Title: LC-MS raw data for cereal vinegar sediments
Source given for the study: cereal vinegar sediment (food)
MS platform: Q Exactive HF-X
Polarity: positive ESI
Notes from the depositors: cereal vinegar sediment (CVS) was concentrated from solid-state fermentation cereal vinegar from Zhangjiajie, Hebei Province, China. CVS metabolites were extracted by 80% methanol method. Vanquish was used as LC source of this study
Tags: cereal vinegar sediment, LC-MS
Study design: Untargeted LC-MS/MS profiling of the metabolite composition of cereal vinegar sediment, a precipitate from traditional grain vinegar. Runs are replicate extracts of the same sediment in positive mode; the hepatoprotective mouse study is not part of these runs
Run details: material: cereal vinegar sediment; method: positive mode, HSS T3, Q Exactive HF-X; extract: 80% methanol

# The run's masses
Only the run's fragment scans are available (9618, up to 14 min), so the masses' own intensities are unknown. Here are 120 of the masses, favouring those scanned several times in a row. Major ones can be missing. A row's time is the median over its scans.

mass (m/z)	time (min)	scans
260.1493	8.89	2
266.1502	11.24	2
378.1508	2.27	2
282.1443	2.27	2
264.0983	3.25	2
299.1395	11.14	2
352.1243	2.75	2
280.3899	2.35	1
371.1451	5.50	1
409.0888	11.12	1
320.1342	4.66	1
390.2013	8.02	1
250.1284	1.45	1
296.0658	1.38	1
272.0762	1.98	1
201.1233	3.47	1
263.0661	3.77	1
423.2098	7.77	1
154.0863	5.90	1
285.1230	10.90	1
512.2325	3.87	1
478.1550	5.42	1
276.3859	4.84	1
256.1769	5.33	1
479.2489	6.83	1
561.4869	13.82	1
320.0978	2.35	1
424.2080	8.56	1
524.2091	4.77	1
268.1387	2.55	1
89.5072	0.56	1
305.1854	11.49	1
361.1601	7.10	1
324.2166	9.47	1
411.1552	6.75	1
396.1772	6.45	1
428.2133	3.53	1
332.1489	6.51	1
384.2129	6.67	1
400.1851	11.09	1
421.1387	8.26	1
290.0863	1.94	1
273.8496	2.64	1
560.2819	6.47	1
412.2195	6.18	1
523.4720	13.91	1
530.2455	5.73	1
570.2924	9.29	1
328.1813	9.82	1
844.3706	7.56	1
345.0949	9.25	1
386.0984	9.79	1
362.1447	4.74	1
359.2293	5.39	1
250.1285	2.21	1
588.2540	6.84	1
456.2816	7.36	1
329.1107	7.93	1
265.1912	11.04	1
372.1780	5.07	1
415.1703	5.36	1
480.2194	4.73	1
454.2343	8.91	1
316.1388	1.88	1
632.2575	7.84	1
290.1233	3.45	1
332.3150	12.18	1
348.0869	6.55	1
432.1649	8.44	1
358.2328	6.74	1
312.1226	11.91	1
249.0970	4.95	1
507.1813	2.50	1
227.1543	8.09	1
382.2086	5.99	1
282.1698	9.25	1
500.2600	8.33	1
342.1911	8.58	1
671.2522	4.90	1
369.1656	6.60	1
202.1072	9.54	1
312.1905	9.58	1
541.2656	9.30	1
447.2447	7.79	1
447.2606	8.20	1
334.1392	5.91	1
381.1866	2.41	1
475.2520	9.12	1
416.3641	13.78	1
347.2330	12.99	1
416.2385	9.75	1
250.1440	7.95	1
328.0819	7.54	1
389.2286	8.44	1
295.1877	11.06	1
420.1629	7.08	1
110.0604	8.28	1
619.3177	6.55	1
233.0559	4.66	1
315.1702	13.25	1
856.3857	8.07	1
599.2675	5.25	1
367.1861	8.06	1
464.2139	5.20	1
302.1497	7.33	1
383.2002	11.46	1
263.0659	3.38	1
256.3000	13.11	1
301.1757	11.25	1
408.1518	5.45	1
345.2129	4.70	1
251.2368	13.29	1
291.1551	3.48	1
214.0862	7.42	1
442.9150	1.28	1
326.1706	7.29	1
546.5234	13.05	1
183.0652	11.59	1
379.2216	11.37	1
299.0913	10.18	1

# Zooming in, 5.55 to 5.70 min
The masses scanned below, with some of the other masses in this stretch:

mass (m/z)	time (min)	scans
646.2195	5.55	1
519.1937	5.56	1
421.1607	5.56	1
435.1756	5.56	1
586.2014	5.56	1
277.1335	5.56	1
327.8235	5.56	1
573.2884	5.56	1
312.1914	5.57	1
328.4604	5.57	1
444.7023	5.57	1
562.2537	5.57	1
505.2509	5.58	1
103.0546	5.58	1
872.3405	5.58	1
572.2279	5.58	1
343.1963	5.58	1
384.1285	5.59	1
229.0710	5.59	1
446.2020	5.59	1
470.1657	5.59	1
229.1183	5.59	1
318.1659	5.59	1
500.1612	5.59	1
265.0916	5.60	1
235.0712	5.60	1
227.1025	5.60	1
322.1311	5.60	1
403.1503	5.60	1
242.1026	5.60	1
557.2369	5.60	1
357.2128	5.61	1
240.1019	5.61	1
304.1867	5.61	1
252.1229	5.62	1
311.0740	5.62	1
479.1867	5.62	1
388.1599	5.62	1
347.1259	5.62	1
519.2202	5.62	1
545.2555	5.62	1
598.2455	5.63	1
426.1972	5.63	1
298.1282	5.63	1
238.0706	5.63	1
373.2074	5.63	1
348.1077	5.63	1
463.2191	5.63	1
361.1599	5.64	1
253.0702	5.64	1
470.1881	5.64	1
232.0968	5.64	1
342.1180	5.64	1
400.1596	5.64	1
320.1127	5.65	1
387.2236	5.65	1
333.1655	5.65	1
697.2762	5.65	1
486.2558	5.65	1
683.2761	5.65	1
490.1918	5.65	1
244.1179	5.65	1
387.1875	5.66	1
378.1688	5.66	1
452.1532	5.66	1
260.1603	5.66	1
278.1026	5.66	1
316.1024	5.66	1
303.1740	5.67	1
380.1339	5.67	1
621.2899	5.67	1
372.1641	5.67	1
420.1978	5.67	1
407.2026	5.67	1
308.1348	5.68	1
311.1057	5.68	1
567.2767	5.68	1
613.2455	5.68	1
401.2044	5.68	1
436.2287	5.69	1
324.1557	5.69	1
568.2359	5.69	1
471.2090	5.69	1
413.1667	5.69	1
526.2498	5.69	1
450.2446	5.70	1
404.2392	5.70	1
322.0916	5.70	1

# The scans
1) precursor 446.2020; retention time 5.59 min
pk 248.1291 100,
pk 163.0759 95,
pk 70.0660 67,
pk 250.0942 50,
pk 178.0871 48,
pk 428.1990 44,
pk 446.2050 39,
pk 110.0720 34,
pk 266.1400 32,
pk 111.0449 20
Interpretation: Best ion formula, uncertain: C20H32NO10+. Confidence 0.82.
Peak formulas, by exact mass:
70.0660 C4H8N+
111.0449 C6H7O2+
163.0759 C10H11O2+
178.0871 C10H12NO2+
248.1291 C14H18NO3+ (C6H14O7 lost)
250.0942 C9H16NO7+ (C11H16O3 lost)
266.1400 C14H20NO4+ (C6H12O6 lost)
446.2050 C20H32NO10+ (precursor)

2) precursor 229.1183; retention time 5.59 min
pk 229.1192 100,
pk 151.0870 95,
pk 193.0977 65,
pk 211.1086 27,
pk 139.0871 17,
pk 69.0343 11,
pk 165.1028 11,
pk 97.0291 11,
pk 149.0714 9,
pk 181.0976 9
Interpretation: Composition C10H17N2O4+; not identified further. Confidence 1.00. Likely class: Diazines.
Peak formulas, by exact mass:
69.0343 C4H5O+ (C6H12N2O3 lost)
97.0291 C5H5O2+ (C5H12N2O2 lost)
139.0871 C7H11N2O+ (C3H6O3 lost)
149.0714 C8H9N2O+
151.0870 C8H11N2O+ (C2H6O3 lost)
165.1028 C9H13N2O+ (CH2O2 + H2O lost)
181.0976 C9H13N2O2+ (CH4O2 lost)
193.0977 C10H13N2O2+ (2 H2O lost)
211.1086 C10H15N2O3+ (H2O lost)
229.1192 C10H17N2O4+ (precursor)

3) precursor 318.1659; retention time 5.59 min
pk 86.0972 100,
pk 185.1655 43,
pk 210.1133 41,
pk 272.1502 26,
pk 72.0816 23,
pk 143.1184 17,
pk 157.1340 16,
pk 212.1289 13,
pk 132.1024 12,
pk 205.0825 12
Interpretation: Likely formula C13H23N3O6 ([M+H]+, ion C13H24N3O6+). Confidence 0.99.
Peak formulas, by exact mass:
72.0816 C4H10N+
86.0972 C5H12N+
132.1024 C6H14NO2+ (C7H10N2O4 lost)
143.1184 C7H15N2O+ (C6H9NO5 lost)
157.1340 C8H17N2O+ (C5H7NO5 lost)
185.1655 C10H21N2O+ (C3H3NO5 lost)
205.0825 C7H13N2O5+ (C6H11NO lost)
210.1133 C11H16NO3+ (C2H8N2O3 lost)
212.1289 C11H18NO3+ (C2H6N2O3 lost)

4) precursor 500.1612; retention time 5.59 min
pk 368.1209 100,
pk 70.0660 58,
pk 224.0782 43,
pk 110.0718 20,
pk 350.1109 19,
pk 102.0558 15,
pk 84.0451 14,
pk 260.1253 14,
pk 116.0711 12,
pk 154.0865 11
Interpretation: Mass differences fit C5H8O4 to 368.1209. By mass alone: 116.0711 C5H10NO2+, 110.0718 C5H8N3+, 102.0558 C4H8NO2+, 84.0451 C4H6NO+, 70.0660 C4H8N+. Commonly read as 110.0718 (histidine immonium), 70.0660 (proline immonium), though other structures fit. Formula: undetermined. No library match.

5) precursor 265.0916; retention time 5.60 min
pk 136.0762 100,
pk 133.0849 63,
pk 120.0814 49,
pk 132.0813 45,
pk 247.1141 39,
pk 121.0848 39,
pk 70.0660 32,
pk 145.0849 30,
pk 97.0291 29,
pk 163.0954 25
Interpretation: By mass alone: 97.0291 C5H5O2+, 70.0660 C4H8N+. Commonly read as 70.0660 (proline immonium), though other structures fit. Formula: undetermined. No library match.

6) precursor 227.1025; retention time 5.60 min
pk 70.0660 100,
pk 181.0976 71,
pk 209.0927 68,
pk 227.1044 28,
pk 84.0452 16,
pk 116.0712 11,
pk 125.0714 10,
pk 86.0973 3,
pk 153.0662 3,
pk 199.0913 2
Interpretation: Composition C10H15N2O4+; not identified further. Confidence 1.00. Likely class: Carboxylic acids and derivatives.
Peak formulas, by exact mass:
70.0660 C4H8N+ (C6H7NO4 lost)
84.0452 C4H6NO+ (C6H9NO3 lost)
116.0712 C5H10NO2+ (C5H5NO2 lost)
125.0714 C6H9N2O+ (C4H6O3 lost)
181.0976 C9H13N2O2+ (CH2O2 lost)
209.0927 C10H13N2O3+ (H2O lost)
227.1044 C10H15N2O4+ (precursor)

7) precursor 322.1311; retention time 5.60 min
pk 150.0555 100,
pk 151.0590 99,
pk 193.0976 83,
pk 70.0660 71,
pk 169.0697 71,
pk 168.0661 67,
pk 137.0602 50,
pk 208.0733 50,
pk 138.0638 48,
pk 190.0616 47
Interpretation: By mass alone: 70.0660 C4H8N+. Commonly read as 70.0660 (proline immonium), though other structures fit. Formula: undetermined. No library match.

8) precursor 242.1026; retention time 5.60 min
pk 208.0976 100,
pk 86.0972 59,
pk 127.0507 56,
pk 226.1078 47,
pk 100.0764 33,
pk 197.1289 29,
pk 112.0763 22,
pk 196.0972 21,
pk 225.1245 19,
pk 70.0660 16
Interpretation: Best ion formula, uncertain: C11H16NO5+.

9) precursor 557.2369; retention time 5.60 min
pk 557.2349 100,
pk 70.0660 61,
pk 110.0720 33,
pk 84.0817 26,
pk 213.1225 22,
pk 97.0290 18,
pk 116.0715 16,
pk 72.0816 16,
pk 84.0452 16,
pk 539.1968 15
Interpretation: Formula candidates: C24H30FN10O5+ 0.88. Top candidate: [M+H]+ of C24H29FN10O5. Under C24H30FN10O5+: fragments: 116.0715 C5H10NO2+, 84.0817 C5H10N+, 84.0452 C4H6NO+, 72.0816 C4H10N+, 70.0660 C4H8N+. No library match.

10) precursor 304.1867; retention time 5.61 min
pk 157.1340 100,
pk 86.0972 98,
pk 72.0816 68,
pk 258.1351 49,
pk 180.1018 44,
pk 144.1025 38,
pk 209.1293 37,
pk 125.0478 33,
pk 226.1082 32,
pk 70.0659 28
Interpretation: Likely formula C13H25N3O5 ([M+H]+, ion C13H26N3O5+). A better scan would help confirm this. Confidence 0.84.
Peak formulas, by exact mass:
70.0659 C4H8N+
72.0816 C4H10N+
86.0972 C5H12N+
125.0478 C6H7NO2+•
144.1025 C7H14NO2+ (C6H12N2O3 lost)
157.1340 C8H17N2O+ (C5H9NO4 lost)
180.1018 C10H14NO2+
209.1293 C11H17N2O2+
226.1082 C11H16NO4+
258.1351 C12H20NO5+ (CH6N2 lost)
Chance of each structure for C13H25N3O5 [M+H]+:
0.23 Thr-Leu-Ala, CC(C)CC(NC(=O)C(N)C(C)O)C(=O)NC(C)C(=O)O
0.10 Thr-Ile-Ala, CCC(C)C(NC(=O)C(N)C(C)O)C(=O)NC(C)C(=O)O
0.67 other

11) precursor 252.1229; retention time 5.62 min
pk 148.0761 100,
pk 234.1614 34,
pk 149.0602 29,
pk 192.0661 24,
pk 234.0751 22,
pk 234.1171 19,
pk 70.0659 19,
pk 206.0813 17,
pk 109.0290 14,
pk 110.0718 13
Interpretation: Likely formula C13H17NO4 ([M+H]+, ion C13H18NO4+). Confidence 0.80.
Peak formulas, by exact mass:
70.0659 C4H8N+ (C9H10O4 lost)
109.0290 C6H5O2+ (C7H13NO2 lost)
148.0761 C9H10NO+ (C4H8O3 lost)
149.0602 C9H9O2+ (C4H9NO2 lost)
192.0661 C10H10NO3+ (C3H8O lost)
206.0813 C11H12NO3+ (C2H6O lost)

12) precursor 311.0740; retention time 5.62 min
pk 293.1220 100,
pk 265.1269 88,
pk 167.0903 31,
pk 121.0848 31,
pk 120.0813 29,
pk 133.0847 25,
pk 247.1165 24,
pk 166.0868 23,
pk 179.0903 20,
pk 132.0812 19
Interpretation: By mass alone: 132.0812 C9H10N+, 120.0813 C8H10N+. Commonly read as 120.0813 (phenylalanine immonium), though other structures fit. Formula: undetermined. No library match.

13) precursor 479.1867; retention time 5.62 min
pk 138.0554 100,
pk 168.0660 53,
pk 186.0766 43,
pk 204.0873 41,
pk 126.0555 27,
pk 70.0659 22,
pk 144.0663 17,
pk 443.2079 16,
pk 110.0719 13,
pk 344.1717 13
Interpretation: [M+H-H2O]+ of C19H32N2O13; probably (NAG)(NAM)-None, CC(=O)NC1C(OC2C(CO)OC(O)C(NC(C)=O)C2OC(C)C(=O)O)OC(CO)C(O)C1O or a near isomer. Confidence 0.77. Likely class: Organooxygen compounds.
Peak formulas, by exact mass:
70.0659 C4H8N+
126.0555 C6H8NO2+
138.0554 C7H8NO2+
144.0663 C6H10NO3+
168.0660 C8H10NO3+
186.0766 C8H12NO4+
204.0873 C8H14NO5+
344.1717 C16H26NO7+ (C3H5NO5 lost)
Chance of each structure:
0.23 (NAG)(NAM)-None, CC(=O)NC1C(OC2C(CO)OC(O)C(NC(C)=O)C2OC(C)C(=O)O)OC(CO)C(O)C1O as [M+H-H2O]+
0.07 (NAG)(anNAM)-None, CC(=O)NC1C(OC2C3COC(O3)C(NC(C)=O)C2OC(C)C(=O)O)OC(CO)C(O)C1O as [M+H]+
0.07 beta-MurNAc-(1->4)-GlcpNAc, CC(=O)NC1C(O)OC(CO)C(OC2OC(CO)C(O)C(OC(C)C(=O)O)C2NC(C)=O)C1O as [M+H-H2O]+
0.03 CC(=O)NC1C(OC(=O)C(C)OC2C(O)C(CO)OC(O)C2NC(C)=O)OC(CO)C(O)C1O as [M+H-H2O]+
0.60 other

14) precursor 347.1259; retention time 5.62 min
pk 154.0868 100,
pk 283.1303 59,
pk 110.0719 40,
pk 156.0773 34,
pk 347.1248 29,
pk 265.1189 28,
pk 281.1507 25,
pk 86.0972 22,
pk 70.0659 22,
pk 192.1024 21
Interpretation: By mass alone: 156.0773 C6H10N3O2+, 154.0868 C8H12NO2+, 110.0719 C5H8N3+, 86.0972 C5H12N+, 70.0659 C4H8N+. Commonly read as 110.0719 (histidine immonium), 86.0972 (leucine or isoleucine immonium), 70.0659 (proline immonium), though other structures fit. Formula: undetermined. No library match.

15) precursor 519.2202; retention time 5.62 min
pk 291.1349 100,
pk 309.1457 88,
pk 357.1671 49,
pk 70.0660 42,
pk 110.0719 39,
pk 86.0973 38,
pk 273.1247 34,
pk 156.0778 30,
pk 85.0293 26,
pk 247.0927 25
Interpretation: By mass alone: 156.0778 C6H10N3O2+, 110.0719 C5H8N3+, 86.0973 C5H12N+, 85.0293 C4H5O2+, 70.0660 C4H8N+. Commonly read as 110.0719 (histidine immonium), 86.0973 (leucine or isoleucine immonium), 70.0660 (proline immonium), though other structures fit. Formula: undetermined. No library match.

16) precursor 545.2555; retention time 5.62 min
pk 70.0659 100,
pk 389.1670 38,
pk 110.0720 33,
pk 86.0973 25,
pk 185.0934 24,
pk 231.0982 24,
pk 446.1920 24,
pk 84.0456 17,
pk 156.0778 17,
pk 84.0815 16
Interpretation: By mass alone: 156.0778 C6H10N3O2+, 110.0720 C5H8N3+, 86.0973 C5H12N+, 84.0815 C5H10N+, 70.0659 C4H8N+. Commonly read as 110.0720 (histidine immonium), 86.0973 (leucine or isoleucine immonium), 84.0815 (lysine or pipecolate immonium), though other structures fit. Formula: undetermined. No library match.

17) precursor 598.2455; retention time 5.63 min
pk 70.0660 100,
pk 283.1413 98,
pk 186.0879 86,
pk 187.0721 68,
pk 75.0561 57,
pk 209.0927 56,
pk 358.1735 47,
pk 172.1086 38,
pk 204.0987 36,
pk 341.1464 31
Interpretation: Best ion formula, uncertain: C24H36N7O11+. Confidence 0.51.
Peak formulas, by exact mass:
70.0660 C4H8N+
75.0561 C2H7N2O+
172.1086 C7H14N3O2+
186.0879 C7H12N3O3+
187.0721 C7H11N2O4+
204.0987 C7H14N3O4+
209.0927 C10H13N2O3+
283.1413 C12H19N4O4+

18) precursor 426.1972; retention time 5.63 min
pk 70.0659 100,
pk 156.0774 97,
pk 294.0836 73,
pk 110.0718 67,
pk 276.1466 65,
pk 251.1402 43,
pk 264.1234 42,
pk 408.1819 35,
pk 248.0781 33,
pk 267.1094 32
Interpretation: By mass alone: 156.0774 C6H10N3O2+, 110.0718 C5H8N3+, 70.0659 C4H8N+. Commonly read as 110.0718 (histidine immonium), 70.0659 (proline immonium), though other structures fit. Formula: undetermined. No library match.

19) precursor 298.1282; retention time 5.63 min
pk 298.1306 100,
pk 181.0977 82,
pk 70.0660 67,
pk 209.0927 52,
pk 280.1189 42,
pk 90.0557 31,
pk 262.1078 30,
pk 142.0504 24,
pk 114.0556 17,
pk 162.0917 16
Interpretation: Composition C14H20NO6+; not identified further. A better scan would help confirm this. Confidence 0.96.
Peak formulas, by exact mass:
70.0660 C4H8N+
90.0557 C3H8NO2+
114.0556 C5H8NO2+ (C9H12O4 lost)
142.0504 C6H8NO3+ (C8H12O3 lost)
162.0917 C10H12NO+ (C4H8O5 lost)
262.1078 C14H16NO4+ (2 H2O lost)
280.1189 C14H18NO5+ (H2O lost)
298.1306 C14H20NO6+ (precursor)

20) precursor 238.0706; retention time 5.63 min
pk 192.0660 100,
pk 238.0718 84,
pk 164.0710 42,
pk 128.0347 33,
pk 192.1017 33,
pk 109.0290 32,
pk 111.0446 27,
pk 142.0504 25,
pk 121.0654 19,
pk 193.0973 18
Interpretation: Composition C11H12NO5+; not identified further. May be an in-source fragment. Confidence 1.00.
Peak formulas, by exact mass:
109.0290 C6H5O2+ (C5H7NO3 lost)
111.0446 C6H7O2+ (C5H5NO3 lost)
121.0654 C8H9O+ (C3H3NO4 lost)
128.0347 C5H6NO3+ (C6H6O2 lost)
142.0504 C6H8NO3+ (C5H4O2 lost)
164.0710 C9H10NO2+ (C2H2O3 lost)
192.0660 C10H10NO3+ (CH2O2 lost)
238.0718 C11H12NO5+ (precursor)

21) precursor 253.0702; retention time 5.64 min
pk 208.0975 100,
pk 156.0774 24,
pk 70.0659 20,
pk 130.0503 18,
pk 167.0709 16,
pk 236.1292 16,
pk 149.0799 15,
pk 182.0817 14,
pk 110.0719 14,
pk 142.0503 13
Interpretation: Mass differences fit C3H2O3 to 167.0709. By mass alone: 156.0774 C6H10N3O2+, 142.0503 C6H8NO3+, 130.0503 C5H8NO3+, 110.0719 C5H8N3+, 70.0659 C4H8N+. Commonly read as 70.0659 (proline immonium), though other structures fit. Formula: undetermined. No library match.

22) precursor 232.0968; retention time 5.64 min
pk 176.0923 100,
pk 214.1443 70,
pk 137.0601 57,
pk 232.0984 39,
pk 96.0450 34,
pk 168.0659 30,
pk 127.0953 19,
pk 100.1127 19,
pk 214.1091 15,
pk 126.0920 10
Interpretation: Best ion formula, uncertain: C13H14NO3+. This spectrum alone may not be enough to confirm it.

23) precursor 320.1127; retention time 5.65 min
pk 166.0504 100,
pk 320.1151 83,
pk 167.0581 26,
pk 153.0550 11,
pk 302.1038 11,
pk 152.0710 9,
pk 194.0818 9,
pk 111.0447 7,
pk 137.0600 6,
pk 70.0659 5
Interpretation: Composition C16H18NO6+; not identified further. Confidence 1.00.
Peak formulas, by exact mass:
70.0659 C4H8N+
111.0447 C6H7O2+
137.0600 C8H9O2+ (C8H9NO4 lost)
152.0710 C8H10NO2+ (C8H8O4 lost)
153.0550 C8H9O3+ (C8H9NO3 lost)
166.0504 C8H8NO3+ (C8H10O3 lost)
167.0581 C8H9NO3+•
194.0818 C10H12NO3+ (C6H6O3 lost)
302.1038 C16H16NO5+ (H2O lost)
320.1151 C16H18NO6+ (precursor)

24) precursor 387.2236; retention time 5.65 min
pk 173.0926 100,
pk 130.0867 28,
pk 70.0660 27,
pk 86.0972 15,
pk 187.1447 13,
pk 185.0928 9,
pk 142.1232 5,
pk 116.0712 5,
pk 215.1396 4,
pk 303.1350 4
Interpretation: Likely formula C17H30N4O6 ([M+H]+, ion C17H31N4O6+). Confidence 0.96.
Peak formulas, by exact mass:
70.0660 C4H8N+
86.0972 C5H12N+
116.0712 C5H10NO2+
130.0867 C6H12NO2+
142.1232 C8H16NO+
173.0926 C7H13N2O3+
185.0928 C8H13N2O3+
187.1447 C9H19N2O2+
215.1396 C10H19N2O3+ (C7H12N2O3 lost)

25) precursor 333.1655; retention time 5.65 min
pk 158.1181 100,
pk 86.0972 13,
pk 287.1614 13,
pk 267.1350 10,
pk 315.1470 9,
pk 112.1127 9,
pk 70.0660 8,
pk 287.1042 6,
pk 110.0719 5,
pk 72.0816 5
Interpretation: Likely formula C14H24N2O7 ([M+H]+, ion C14H25N2O7+). Confidence 0.89. Likely class: Carboxylic acids and derivatives.
Peak formulas, by exact mass:
70.0660 C4H8N+
72.0816 C4H10N+
86.0972 C5H12N+
112.1127 C7H14N+
158.1181 C8H16NO2+ (C6H9NO5 lost)
267.1350 C13H19N2O4+
287.1614 C13H23N2O5+ (CH2O2 lost)
Chance of each structure for C14H24N2O7 [M+H]+:
0.12 CC(C)CC(NC(C)C(=O)NC(CCC(=O)O)C(=O)O)C(=O)O (in silico)
0.05 CCC(C)C(NC(C)C(=O)NC(CCC(=O)O)C(=O)O)C(=O)O (in silico)
0.83 other

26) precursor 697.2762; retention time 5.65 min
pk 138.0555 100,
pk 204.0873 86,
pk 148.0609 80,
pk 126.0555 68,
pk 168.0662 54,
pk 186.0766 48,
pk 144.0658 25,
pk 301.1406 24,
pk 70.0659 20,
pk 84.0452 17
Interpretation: Composition C27H45N4O17+; not identified further. Confidence 0.92.
Peak formulas, by exact mass:
70.0659 C4H8N+
84.0452 C4H6NO+
126.0555 C6H8NO2+
138.0555 C7H8NO2+
144.0658 C6H10NO3+
148.0609 C5H10NO4+
168.0662 C8H10NO3+
186.0766 C8H12NO4+
204.0873 C8H14NO5+
301.1406 C13H21N2O6+

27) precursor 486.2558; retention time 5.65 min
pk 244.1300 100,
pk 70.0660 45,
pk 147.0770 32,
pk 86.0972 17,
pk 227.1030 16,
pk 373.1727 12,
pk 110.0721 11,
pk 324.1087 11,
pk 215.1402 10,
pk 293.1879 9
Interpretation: Likely formula C21H35N5O8 ([M+H]+, ion C21H36N5O8+). Confidence 1.00.
Peak formulas, by exact mass:
70.0660 C4H8N+
86.0972 C5H12N+
110.0721 C5H8N3+
147.0770 C5H11N2O3+
215.1402 C10H19N2O3+
227.1030 C10H15N2O4+
244.1300 C10H18N3O4+
293.1879 C16H25N2O3+ (C5H11N3O5 lost)
324.1087 C15H18NO7+ (C6H18N4O lost)
373.1727 C15H25N4O7+ (C6H11NO lost)

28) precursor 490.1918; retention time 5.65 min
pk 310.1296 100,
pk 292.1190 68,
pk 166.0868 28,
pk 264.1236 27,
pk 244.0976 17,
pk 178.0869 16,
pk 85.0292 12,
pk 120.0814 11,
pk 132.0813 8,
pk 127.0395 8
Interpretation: Composition C21H32NO12+; not identified further. Confidence 1.00. Likely class: Carboxylic acids and derivatives.
Peak formulas, by exact mass:
85.0292 C4H5O2+
120.0814 C8H10N+
127.0395 C6H7O3+
132.0813 C9H10N+
166.0868 C9H12NO2+
178.0869 C10H12NO2+
244.0976 C14H14NO3+
264.1236 C14H18NO4+
292.1190 C15H18NO5+ (C6H14O7 lost)
310.1296 C15H20NO6+ (C6H12O6 lost)

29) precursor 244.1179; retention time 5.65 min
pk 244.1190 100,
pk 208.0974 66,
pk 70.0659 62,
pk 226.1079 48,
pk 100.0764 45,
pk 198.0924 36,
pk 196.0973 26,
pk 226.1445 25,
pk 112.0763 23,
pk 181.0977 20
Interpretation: Best ion formula, uncertain: C11H18NO5+. Confidence 0.84.
Peak formulas, by exact mass:
70.0659 C4H8N+ (C7H10O5 lost)
100.0764 C5H10NO+ (C6H8O4 lost)
112.0763 C6H10NO+ (C5H8O4 lost)
196.0973 C10H14NO3+ (CH4O2 lost)
208.0974 C11H14NO3+ (2 H2O lost)
226.1079 C11H16NO4+ (H2O lost)
244.1190 C11H18NO5+ (precursor)

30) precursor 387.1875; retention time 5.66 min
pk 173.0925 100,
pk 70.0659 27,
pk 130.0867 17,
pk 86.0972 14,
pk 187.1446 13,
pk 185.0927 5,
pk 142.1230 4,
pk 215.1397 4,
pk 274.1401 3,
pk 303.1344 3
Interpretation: Likely formula C16H26N4O7 ([M+H]+, ion C16H27N4O7+). Confidence 0.91.
Peak formulas, by exact mass:
70.0659 C4H8N+
86.0972 C5H12N+
130.0867 C6H12NO2+
142.1230 C8H16NO+
173.0925 C7H13N2O3+
185.0927 C8H13N2O3+
187.1446 C9H19N2O2+
215.1397 C10H19N2O3+ (C6H8N2O4 lost)

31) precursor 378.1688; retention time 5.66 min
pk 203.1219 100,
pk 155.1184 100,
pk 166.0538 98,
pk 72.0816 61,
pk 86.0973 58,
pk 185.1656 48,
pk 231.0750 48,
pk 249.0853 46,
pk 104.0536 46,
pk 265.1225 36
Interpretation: Formula candidates: C15H28N3O6S+ 0.69. Top candidate: [M+H]+ of C15H27N3O6S. Under C15H28N3O6S+: assigned ions: 265.1225 C10H21N2O4S+, 203.1219 C9H19N2OS+, 185.1656 C10H21N2O+, 166.0538 C5H12NO3S+, 155.1184 C8H15N2O+, 104.0536 C4H10NS+, 86.0973 C5H12N+, 72.0816 C4H10N+. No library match.

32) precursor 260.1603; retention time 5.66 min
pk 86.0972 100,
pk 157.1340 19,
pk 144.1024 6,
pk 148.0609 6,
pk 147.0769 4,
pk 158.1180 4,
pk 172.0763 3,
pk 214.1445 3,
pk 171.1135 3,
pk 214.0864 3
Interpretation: Likely formula C11H21N3O4 ([M+H]+, ion C11H22N3O4+). Confidence 0.99.
Peak formulas, by exact mass:
86.0972 C5H12N+ (C6H10N2O4 lost)
144.1024 C7H14NO2+ (C4H8N2O2 lost)
148.0609 C5H10NO4+ (C6H12N2 lost)
157.1340 C8H17N2O+ (C3H5NO3 lost)

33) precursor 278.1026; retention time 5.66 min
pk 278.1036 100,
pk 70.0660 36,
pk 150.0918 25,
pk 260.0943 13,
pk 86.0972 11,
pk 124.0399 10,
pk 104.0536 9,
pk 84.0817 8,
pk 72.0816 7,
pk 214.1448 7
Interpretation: Best ion formula, uncertain: C14H16NO5+. This ion alone may not settle the call. Confidence 0.60.
Peak formulas, by exact mass:
70.0660 C4H8N+
72.0816 C4H10N+
84.0817 C5H10N+ (C9H6O5 lost)
124.0399 C6H6NO2+ (C8H10O3 lost)
150.0918 C9H12NO+ (C5H4O4 lost)
278.1036 C14H16NO5+ (precursor)

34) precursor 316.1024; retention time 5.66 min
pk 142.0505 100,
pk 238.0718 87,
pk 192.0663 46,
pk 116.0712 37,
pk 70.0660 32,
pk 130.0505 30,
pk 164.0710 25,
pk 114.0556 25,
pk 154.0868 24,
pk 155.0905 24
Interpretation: Composition C13H18NO8+; not identified further. Confidence 0.98.
Peak formulas, by exact mass:
70.0660 C4H8N+
114.0556 C5H8NO2+
116.0712 C5H10NO2+
130.0505 C5H8NO3+ (C8H10O5 lost)
142.0505 C6H8NO3+ (C7H10O5 lost)
154.0868 C8H12NO2+ (C5H6O6 lost)
164.0710 C9H10NO2+ (C4H8O6 lost)
192.0663 C10H10NO3+ (C3H8O5 lost)
238.0718 C11H12NO5+ (C2H6O3 lost)

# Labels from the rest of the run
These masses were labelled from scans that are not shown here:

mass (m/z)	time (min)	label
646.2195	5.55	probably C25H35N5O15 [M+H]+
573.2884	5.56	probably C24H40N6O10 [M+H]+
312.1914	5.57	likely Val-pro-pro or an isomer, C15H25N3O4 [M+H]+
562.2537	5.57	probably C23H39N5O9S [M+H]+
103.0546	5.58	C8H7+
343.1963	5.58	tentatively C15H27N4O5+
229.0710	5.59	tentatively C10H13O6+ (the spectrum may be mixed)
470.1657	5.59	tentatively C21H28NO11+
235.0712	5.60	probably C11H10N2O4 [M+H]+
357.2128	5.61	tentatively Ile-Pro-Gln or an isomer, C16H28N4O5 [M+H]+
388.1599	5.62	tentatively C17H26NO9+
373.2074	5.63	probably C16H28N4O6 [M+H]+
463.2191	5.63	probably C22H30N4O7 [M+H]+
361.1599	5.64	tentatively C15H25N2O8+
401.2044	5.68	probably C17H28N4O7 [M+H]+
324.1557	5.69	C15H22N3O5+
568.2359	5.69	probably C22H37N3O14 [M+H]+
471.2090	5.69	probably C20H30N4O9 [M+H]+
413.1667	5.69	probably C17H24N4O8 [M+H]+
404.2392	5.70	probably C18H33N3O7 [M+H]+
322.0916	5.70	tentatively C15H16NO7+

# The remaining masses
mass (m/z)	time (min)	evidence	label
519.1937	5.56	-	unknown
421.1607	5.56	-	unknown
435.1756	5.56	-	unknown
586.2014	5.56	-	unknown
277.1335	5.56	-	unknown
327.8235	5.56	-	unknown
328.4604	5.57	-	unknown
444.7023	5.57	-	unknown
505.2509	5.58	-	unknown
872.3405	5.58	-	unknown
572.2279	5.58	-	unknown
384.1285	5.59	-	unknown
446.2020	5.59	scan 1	tentatively C20H32NO10+
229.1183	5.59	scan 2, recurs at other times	C10H17N2O4+ (perhaps background, or a peak's tail)
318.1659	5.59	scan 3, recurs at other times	probably C13H23N3O6 [M+H]+ (perhaps background, or a peak's tail)
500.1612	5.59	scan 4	unknown
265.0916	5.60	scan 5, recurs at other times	unknown (perhaps background, or a peak's tail)
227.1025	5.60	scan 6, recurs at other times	C10H15N2O4+ (perhaps background, or a peak's tail)
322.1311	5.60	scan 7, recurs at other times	unknown (perhaps background, or a peak's tail)
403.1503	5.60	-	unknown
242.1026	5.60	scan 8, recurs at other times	tentatively C11H16NO5+ (perhaps background, or a peak's tail)
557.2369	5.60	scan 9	unknown
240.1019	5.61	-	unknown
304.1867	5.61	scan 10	probably C13H25N3O5 [M+H]+
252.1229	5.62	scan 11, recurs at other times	probably C13H17NO4 [M+H]+ (perhaps background, or a peak's tail)
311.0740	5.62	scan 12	unknown
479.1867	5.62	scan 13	likely (NAG)(NAM)-None or an isomer, C19H32N2O13 [M+H-H2O]+
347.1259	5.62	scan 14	unknown
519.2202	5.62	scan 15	unknown
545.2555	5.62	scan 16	unknown
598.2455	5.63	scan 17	tentatively C24H36N7O11+
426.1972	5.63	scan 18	unknown
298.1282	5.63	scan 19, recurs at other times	probably C14H20NO6+ (perhaps background, or a peak's tail)
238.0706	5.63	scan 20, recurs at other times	C11H12NO5+ (perhaps background, or a peak's tail)
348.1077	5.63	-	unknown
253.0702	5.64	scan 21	unknown
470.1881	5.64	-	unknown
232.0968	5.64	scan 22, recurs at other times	tentatively C13H14NO3+ (perhaps background, or a peak's tail)
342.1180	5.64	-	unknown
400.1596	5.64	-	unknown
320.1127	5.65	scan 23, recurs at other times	C16H18NO6+ (perhaps background, or a peak's tail)
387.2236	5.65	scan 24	probably C17H30N4O6 [M+H]+
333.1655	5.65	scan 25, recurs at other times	probably C14H24N2O7 [M+H]+ (perhaps background, or a peak's tail)
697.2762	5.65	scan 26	C27H45N4O17+
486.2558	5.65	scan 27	probably C21H35N5O8 [M+H]+
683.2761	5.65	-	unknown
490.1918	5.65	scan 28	C21H32NO12+
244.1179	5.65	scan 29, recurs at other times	tentatively C11H18NO5+ (perhaps background, or a peak's tail)
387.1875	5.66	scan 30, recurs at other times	probably C16H26N4O7 [M+H]+ (perhaps background, or a peak's tail)
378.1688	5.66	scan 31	unknown
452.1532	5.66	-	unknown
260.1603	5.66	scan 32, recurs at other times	probably C11H21N3O4 [M+H]+ (perhaps background, or a peak's tail)
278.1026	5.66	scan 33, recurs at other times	tentatively C14H16NO5+ (perhaps background, or a peak's tail)
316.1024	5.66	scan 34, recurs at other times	C13H18NO8+ (perhaps background, or a peak's tail)
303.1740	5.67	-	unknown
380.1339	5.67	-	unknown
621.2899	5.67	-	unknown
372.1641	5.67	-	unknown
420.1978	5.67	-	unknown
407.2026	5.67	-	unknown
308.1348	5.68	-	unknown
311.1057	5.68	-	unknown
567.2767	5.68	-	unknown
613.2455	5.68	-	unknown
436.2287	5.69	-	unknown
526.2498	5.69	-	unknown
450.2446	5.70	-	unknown